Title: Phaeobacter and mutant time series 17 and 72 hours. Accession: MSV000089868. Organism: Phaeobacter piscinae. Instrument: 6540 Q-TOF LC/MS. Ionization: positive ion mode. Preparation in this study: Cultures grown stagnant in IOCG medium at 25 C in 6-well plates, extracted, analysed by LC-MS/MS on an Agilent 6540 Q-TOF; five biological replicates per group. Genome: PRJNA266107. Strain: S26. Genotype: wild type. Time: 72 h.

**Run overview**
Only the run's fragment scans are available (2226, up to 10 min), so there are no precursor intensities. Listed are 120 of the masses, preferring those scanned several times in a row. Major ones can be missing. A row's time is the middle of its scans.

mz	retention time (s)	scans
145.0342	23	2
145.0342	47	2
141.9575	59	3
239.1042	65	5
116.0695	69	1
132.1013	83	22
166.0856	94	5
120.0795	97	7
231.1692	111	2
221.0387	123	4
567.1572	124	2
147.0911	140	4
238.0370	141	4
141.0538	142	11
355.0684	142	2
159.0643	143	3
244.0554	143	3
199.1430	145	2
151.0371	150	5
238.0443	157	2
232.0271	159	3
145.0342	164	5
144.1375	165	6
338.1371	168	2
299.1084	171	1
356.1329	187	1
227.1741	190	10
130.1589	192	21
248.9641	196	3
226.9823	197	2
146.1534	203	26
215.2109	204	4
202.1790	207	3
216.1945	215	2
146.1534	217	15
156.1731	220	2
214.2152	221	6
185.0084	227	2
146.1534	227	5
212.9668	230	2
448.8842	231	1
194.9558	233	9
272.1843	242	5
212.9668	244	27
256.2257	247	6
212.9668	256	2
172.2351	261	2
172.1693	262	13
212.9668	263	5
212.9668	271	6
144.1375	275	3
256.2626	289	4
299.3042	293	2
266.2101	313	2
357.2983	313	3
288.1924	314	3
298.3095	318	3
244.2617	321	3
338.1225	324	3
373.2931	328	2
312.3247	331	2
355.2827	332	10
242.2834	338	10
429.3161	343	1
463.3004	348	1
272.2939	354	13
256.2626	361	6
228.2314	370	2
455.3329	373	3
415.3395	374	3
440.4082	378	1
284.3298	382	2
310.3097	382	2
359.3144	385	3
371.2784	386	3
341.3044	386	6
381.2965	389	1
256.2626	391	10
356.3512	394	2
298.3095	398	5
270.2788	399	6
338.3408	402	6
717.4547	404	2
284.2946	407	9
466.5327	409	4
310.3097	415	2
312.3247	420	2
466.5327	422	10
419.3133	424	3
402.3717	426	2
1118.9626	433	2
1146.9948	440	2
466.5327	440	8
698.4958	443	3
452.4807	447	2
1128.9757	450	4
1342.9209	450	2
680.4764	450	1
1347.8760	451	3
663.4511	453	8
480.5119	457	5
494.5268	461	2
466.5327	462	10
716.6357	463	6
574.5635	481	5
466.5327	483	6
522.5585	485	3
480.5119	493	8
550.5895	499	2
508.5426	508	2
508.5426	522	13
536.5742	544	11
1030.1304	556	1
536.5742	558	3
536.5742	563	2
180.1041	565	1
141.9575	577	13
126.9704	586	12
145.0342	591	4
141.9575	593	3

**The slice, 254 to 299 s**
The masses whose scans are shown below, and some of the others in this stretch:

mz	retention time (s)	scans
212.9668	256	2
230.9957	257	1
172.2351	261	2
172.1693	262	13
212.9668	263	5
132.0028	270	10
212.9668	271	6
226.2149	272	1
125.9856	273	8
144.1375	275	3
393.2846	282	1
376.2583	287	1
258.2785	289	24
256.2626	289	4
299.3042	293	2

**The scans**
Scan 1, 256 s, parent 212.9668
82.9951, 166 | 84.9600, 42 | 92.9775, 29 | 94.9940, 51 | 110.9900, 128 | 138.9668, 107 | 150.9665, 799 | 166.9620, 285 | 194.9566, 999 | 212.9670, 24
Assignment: [M+H]+ of C8H4O3S2; best candidate, uncertain: Tropodithietic Acid, O=C(O)c1c(=O)cccc2ssc12. Confidence 0.62. Class: Tropones.
Assigned peaks: 212.9670 C8H5O3S2+ (precursor) | 110.9900 C5H3OS+ | 94.9940 C5H3S+ | 82.9951 C4H3S+
Structure candidates for C8H4O3S2 [M+H]+, most likely first: Tropodithietic Acid, O=C(O)c1c(=O)cccc2ssc12, p=0.62 | Thiotropocin, O=c1osc2c(=S)cccc(O)c12, p=0.03 | O=C(O)c1csc2sccc2c1=O (in silico), p=0.03 | not listed, p=0.32

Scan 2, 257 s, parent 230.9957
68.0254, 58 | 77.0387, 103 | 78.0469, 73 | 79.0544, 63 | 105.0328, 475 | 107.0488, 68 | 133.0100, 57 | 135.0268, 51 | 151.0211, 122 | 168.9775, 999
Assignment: C9H11OS3+; most likely C9H10OS3 as [M+H]+. No structure assigned. Confidence 0.93.
Assigned peaks: 168.9775 C7H5OS2+ (C2H6S lost) | 151.0211 C8H7OS+ (CH4S2 lost) | 135.0268 C8H7S+ (CH4OS2 lost) | 133.0100 C8H5S+ | 107.0488 C7H7O+ | 105.0328 C7H5O+ | 79.0544 C6H7+ | 77.0387 C6H5+

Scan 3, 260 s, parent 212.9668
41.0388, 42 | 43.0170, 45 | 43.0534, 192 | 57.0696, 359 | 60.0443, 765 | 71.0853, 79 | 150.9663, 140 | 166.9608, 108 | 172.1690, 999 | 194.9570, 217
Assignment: Composition C8H5O3S2+; not identified further. Some main peaks are unassigned, so the spectrum may be mixed.

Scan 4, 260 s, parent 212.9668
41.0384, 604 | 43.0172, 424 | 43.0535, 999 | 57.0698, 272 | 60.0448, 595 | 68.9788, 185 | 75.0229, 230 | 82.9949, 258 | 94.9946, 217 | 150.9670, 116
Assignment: Best ion formula, uncertain: C8H5O3S2+.

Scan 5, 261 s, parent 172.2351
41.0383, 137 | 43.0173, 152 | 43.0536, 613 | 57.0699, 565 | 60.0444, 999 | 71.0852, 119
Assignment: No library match. No confident formula.

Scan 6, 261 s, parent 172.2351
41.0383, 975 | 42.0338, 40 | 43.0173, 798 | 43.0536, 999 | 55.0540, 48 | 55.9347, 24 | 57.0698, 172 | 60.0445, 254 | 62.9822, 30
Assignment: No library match. No confident formula.

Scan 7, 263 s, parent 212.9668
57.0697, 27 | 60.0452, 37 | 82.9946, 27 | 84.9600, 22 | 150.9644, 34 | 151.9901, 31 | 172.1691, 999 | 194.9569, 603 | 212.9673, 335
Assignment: Composition C8H5O3S2+; not identified further. Some main peaks are unassigned, so the spectrum may be mixed.

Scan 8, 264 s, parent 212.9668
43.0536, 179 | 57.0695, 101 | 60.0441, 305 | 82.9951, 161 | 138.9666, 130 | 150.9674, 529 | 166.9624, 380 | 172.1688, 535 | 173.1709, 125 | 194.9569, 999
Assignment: Tentatively Tropodithietic Acid, O=C(O)c1c(=O)cccc2ssc12 or a related isomer (C8H4O3S2, [M+H]+). Confidence 0.67.
Assigned peaks: 82.9951 C4H3S+
Structure candidates for C8H4O3S2 [M+H]+, most likely first: Tropodithietic Acid, O=C(O)c1c(=O)cccc2ssc12, p=0.43 | Thiotropocin, O=c1cccc(S)c2soc(=O)c12, p=0.03 | not listed, p=0.54

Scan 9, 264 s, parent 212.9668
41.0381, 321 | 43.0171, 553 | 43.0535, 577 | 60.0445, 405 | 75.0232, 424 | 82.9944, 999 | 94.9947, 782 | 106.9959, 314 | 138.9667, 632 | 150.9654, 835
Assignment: Likely Tropodithietic Acid, O=C(O)c1c(=O)cccc2ssc12 (C8H4O3S2, [M+H]+). Confidence 0.72. Class: Tropones.
Assigned peaks: 94.9947 C5H3S+ | 82.9944 C4H3S+
Structure candidates for C8H4O3S2 [M+H]+, most likely first: Tropodithietic Acid, O=C(O)c1c(=O)cccc2ssc12, p=0.72 | Thiotropocin, O=c1osc2c(=S)cccc(O)c12, p=0.12 | not listed, p=0.16

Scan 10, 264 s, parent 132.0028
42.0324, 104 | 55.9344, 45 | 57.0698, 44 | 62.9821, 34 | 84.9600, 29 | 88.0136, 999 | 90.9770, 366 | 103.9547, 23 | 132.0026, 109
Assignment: Reads as inorganic or metal-containing ion. A better scan would help confirm this. Confidence 0.77.

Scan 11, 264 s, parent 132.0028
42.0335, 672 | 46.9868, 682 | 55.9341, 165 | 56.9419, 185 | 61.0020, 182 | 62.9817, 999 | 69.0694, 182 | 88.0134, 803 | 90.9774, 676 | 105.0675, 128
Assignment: Reads as inorganic or metal-containing ion. Confidence 0.80.

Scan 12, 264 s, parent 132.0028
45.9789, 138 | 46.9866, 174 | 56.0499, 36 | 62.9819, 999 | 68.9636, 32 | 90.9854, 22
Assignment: Reads as inorganic or metal-containing ion. Confidence 0.80.

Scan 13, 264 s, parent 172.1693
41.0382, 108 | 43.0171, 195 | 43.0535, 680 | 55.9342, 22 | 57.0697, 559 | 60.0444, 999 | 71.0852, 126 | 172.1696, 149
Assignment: Composition C10H22NO+; not identified further. Confidence 1.00.
Assigned peaks: 172.1696 C10H22NO+ (precursor) | 71.0852 C5H11+ | 60.0444 C2H6NO+ | 57.0697 C4H9+ | 43.0535 C3H7+ | 43.0171 C2H3O+ | 41.0382 C3H5+

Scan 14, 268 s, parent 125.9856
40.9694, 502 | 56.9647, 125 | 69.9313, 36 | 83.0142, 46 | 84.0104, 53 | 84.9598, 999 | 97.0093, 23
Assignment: Reads as inorganic or metal-containing ion. Confidence 0.80.

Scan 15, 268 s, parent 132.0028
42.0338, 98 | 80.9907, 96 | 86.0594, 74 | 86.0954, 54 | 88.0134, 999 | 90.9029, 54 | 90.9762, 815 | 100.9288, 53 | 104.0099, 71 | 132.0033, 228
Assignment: Reads as inorganic or metal-containing ion. A better scan would help confirm this. Confidence 0.78.

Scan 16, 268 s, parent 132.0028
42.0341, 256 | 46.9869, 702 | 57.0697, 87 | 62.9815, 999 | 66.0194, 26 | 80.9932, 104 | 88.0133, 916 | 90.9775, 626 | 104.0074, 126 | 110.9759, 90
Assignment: Reads as inorganic or metal-containing ion. Confidence 0.80.

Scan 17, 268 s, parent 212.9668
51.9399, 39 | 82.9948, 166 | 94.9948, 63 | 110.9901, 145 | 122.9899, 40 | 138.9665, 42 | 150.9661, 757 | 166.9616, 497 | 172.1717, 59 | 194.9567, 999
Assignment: [M+H]+ of C8H4O3S2; best candidate, uncertain: Tropodithietic Acid, O=C(O)c1c(=O)cccc2ssc12. Confidence 0.62. Class: Tropones.
Assigned peaks: 110.9901 C5H3OS+ | 94.9948 C5H3S+ | 82.9948 C4H3S+
Structure candidates for C8H4O3S2 [M+H]+, most likely first: Tropodithietic Acid, O=C(O)c1c(=O)cccc2ssc12, p=0.62 | Thiotropocin, O=c1osc2c(=S)cccc(O)c12, p=0.03 | O=C(O)c1csc2sccc2c1=O (in silico), p=0.03 | not listed, p=0.32

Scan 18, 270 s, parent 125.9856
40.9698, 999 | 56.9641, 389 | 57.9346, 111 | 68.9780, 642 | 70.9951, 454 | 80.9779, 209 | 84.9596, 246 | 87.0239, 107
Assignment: Reads as inorganic or metal-containing ion. A better scan would help confirm this. Confidence 0.71.

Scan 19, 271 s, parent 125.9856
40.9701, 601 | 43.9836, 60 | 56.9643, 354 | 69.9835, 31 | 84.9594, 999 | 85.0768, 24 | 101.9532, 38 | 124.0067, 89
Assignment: Reads as inorganic or metal-containing ion. Confidence 0.80.

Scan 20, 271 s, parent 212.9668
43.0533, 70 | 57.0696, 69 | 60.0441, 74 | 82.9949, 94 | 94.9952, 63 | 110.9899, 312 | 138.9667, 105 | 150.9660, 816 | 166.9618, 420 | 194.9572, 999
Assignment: [M+H]+ of C8H4O3S2; best candidate, uncertain: Tropodithietic Acid, O=C(O)c1c(=O)cccc2ssc12. Confidence 0.61. Class: Tropones.
Assigned peaks: 110.9899 C5H3OS+ | 94.9952 C5H3S+ | 82.9949 C4H3S+
Structure candidates for C8H4O3S2 [M+H]+, most likely first: Tropodithietic Acid, O=C(O)c1c(=O)cccc2ssc12, p=0.61 | Thiotropocin, O=c1osc2c(=S)cccc(O)c12, p=0.03 | O=C(O)c1csc2sccc2c1=O (in silico), p=0.03 | not listed, p=0.33

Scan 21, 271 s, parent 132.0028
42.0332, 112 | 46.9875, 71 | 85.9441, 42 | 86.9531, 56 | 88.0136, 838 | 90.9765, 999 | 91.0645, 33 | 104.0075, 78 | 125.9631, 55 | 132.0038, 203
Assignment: Reads as inorganic or metal-containing ion. A better scan would help confirm this. Confidence 0.78.

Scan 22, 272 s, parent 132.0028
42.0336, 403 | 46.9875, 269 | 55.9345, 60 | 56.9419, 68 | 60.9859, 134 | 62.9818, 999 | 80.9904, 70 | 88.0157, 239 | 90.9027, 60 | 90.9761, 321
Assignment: Reads as inorganic or metal-containing ion. Confidence 0.80.

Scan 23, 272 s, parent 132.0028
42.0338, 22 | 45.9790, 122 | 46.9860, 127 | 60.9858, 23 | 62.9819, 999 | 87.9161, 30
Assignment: Reads as inorganic or metal-containing ion. Confidence 0.80.

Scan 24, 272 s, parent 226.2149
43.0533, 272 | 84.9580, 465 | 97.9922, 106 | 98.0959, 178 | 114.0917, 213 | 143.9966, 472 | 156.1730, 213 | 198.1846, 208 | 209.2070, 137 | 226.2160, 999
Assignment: Composition C14H28NO+; not identified further. A better scan would help confirm this.

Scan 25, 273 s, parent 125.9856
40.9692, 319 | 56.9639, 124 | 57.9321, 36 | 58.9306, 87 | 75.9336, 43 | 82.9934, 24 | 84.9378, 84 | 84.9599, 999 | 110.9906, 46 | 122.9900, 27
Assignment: Reads as inorganic or metal-containing ion. Confidence 0.80.

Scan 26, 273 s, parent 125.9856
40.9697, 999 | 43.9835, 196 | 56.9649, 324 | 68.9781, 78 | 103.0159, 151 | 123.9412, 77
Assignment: Reads as inorganic or metal-containing ion. A better scan would help confirm this. Confidence 0.77.

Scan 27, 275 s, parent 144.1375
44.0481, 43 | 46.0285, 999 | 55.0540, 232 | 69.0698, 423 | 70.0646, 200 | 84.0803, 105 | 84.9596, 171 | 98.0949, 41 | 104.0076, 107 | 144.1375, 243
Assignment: C8H18NO+; most likely C8H17NO as [M+H]+. No structure assigned. Confidence 0.96.
Assigned peaks: 144.1375 C8H18NO+ (precursor) | 84.0803 C5H10N+ (C3H8O lost) | 70.0646 C4H8N+ (C4H10O lost) | 69.0698 C5H9+ (C3H9NO lost) | 55.0540 C4H7+ (C4H11NO lost) | 46.0285 CH4NO+ (C7H14 lost)

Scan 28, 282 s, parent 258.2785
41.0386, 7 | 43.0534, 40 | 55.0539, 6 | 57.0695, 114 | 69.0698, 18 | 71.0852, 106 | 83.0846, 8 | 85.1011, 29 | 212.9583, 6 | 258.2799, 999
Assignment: Composition C16H36NO+; not identified further. Confidence 1.00.
Assigned peaks: 258.2799 C16H36NO+ (precursor) | 85.1011 C6H13+ | 83.0846 C6H11+ | 71.0852 C5H11+ | 69.0698 C5H9+ | 57.0695 C4H9+ | 55.0539 C4H7+ | 43.0534 C3H7+ | 41.0386 C3H5+

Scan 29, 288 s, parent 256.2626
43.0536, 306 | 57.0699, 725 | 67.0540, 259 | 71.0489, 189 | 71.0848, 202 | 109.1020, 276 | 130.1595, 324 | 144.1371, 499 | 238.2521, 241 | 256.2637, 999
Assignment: C16H34NO+; most likely C16H33NO as [M+H]+. No structure assigned. Confidence 0.91.
Assigned peaks: 256.2637 C16H34NO+ (precursor) | 238.2521 C16H32N+ (H2O lost) | 144.1371 C8H18NO+ | 130.1595 C8H20N+ | 109.1020 C8H13+ | 71.0848 C5H11+ | 71.0489 C4H7O+ | 67.0540 C5H7+ | 57.0699 C4H9+ | 43.0536 C3H7+

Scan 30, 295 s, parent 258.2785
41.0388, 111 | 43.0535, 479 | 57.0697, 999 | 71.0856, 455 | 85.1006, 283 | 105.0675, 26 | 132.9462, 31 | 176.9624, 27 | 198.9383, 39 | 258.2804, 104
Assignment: Composition C16H36NO+; not identified further. Confidence 0.99.
Assigned peaks: 258.2804 C16H36NO+ (precursor) | 85.1006 C6H13+ | 71.0856 C5H11+ | 57.0697 C4H9+ | 43.0535 C3H7+ | 41.0388 C3H5+

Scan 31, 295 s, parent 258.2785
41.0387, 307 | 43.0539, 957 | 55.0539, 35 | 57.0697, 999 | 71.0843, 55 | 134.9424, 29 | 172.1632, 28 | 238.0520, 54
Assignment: Composition C16H36NO+; not identified further. Confidence 0.96.
Assigned peaks: 71.0843 C5H11+ | 57.0697 C4H9+ | 43.0539 C3H7+ | 41.0387 C3H5+

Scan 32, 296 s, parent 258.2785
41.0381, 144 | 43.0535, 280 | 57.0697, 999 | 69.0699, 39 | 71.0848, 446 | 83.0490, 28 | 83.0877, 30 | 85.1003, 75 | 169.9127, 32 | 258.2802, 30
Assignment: Composition C16H36NO+; not identified further. Confidence 0.99.
Assigned peaks: 258.2802 C16H36NO+ (precursor) | 85.1003 C6H13+ | 71.0848 C5H11+ | 57.0697 C4H9+ | 43.0535 C3H7+ | 41.0381 C3H5+

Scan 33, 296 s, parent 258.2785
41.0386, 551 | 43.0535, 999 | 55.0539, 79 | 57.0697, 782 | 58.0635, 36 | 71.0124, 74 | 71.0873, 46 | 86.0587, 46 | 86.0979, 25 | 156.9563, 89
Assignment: Composition C16H36NO+; not identified further. Confidence 0.96.
Assigned peaks: 57.0697 C4H9+ | 55.0539 C4H7+ | 43.0535 C3H7+ | 41.0386 C3H5+

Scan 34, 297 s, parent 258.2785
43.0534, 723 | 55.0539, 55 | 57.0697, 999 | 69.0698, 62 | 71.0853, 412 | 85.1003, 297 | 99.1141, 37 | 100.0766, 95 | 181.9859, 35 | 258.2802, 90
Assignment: Composition C16H36NO+; not identified further. Confidence 0.99.
Assigned peaks: 258.2802 C16H36NO+ (precursor) | 85.1003 C6H13+ | 71.0853 C5H11+ | 69.0698 C5H9+ | 57.0697 C4H9+ | 55.0539 C4H7+ | 43.0534 C3H7+

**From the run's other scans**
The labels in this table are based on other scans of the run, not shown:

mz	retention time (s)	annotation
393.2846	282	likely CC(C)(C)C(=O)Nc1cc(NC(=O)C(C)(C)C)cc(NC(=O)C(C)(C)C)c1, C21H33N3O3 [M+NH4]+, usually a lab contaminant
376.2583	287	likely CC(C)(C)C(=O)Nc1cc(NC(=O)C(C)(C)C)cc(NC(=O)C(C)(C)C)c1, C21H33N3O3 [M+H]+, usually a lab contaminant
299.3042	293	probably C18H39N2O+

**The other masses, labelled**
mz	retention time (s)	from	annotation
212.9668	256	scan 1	tentatively Tropodithietic Acid, C8H4O3S2 [M+H]+
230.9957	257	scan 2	probably C9H10OS3 [M+H]+
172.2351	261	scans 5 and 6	no label
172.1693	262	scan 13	C10H22NO+
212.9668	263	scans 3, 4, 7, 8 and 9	likely Tropodithietic Acid, C8H4O3S2 [M+H]+
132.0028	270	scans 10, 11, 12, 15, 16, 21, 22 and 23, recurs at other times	probably an inorganic or metal-containing ion (perhaps background, or a peak's tail)
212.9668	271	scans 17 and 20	tentatively Tropodithietic Acid, C8H4O3S2 [M+H]+
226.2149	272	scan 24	probably C14H28NO+
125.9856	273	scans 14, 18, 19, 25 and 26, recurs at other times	probably an inorganic or metal-containing ion (perhaps background, or a peak's tail)
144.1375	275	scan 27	probably C8H17NO [M+H]+
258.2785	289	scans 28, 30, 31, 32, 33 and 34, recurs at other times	C16H36NO+ (perhaps background, or a peak's tail)
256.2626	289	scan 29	probably C16H33NO [M+H]+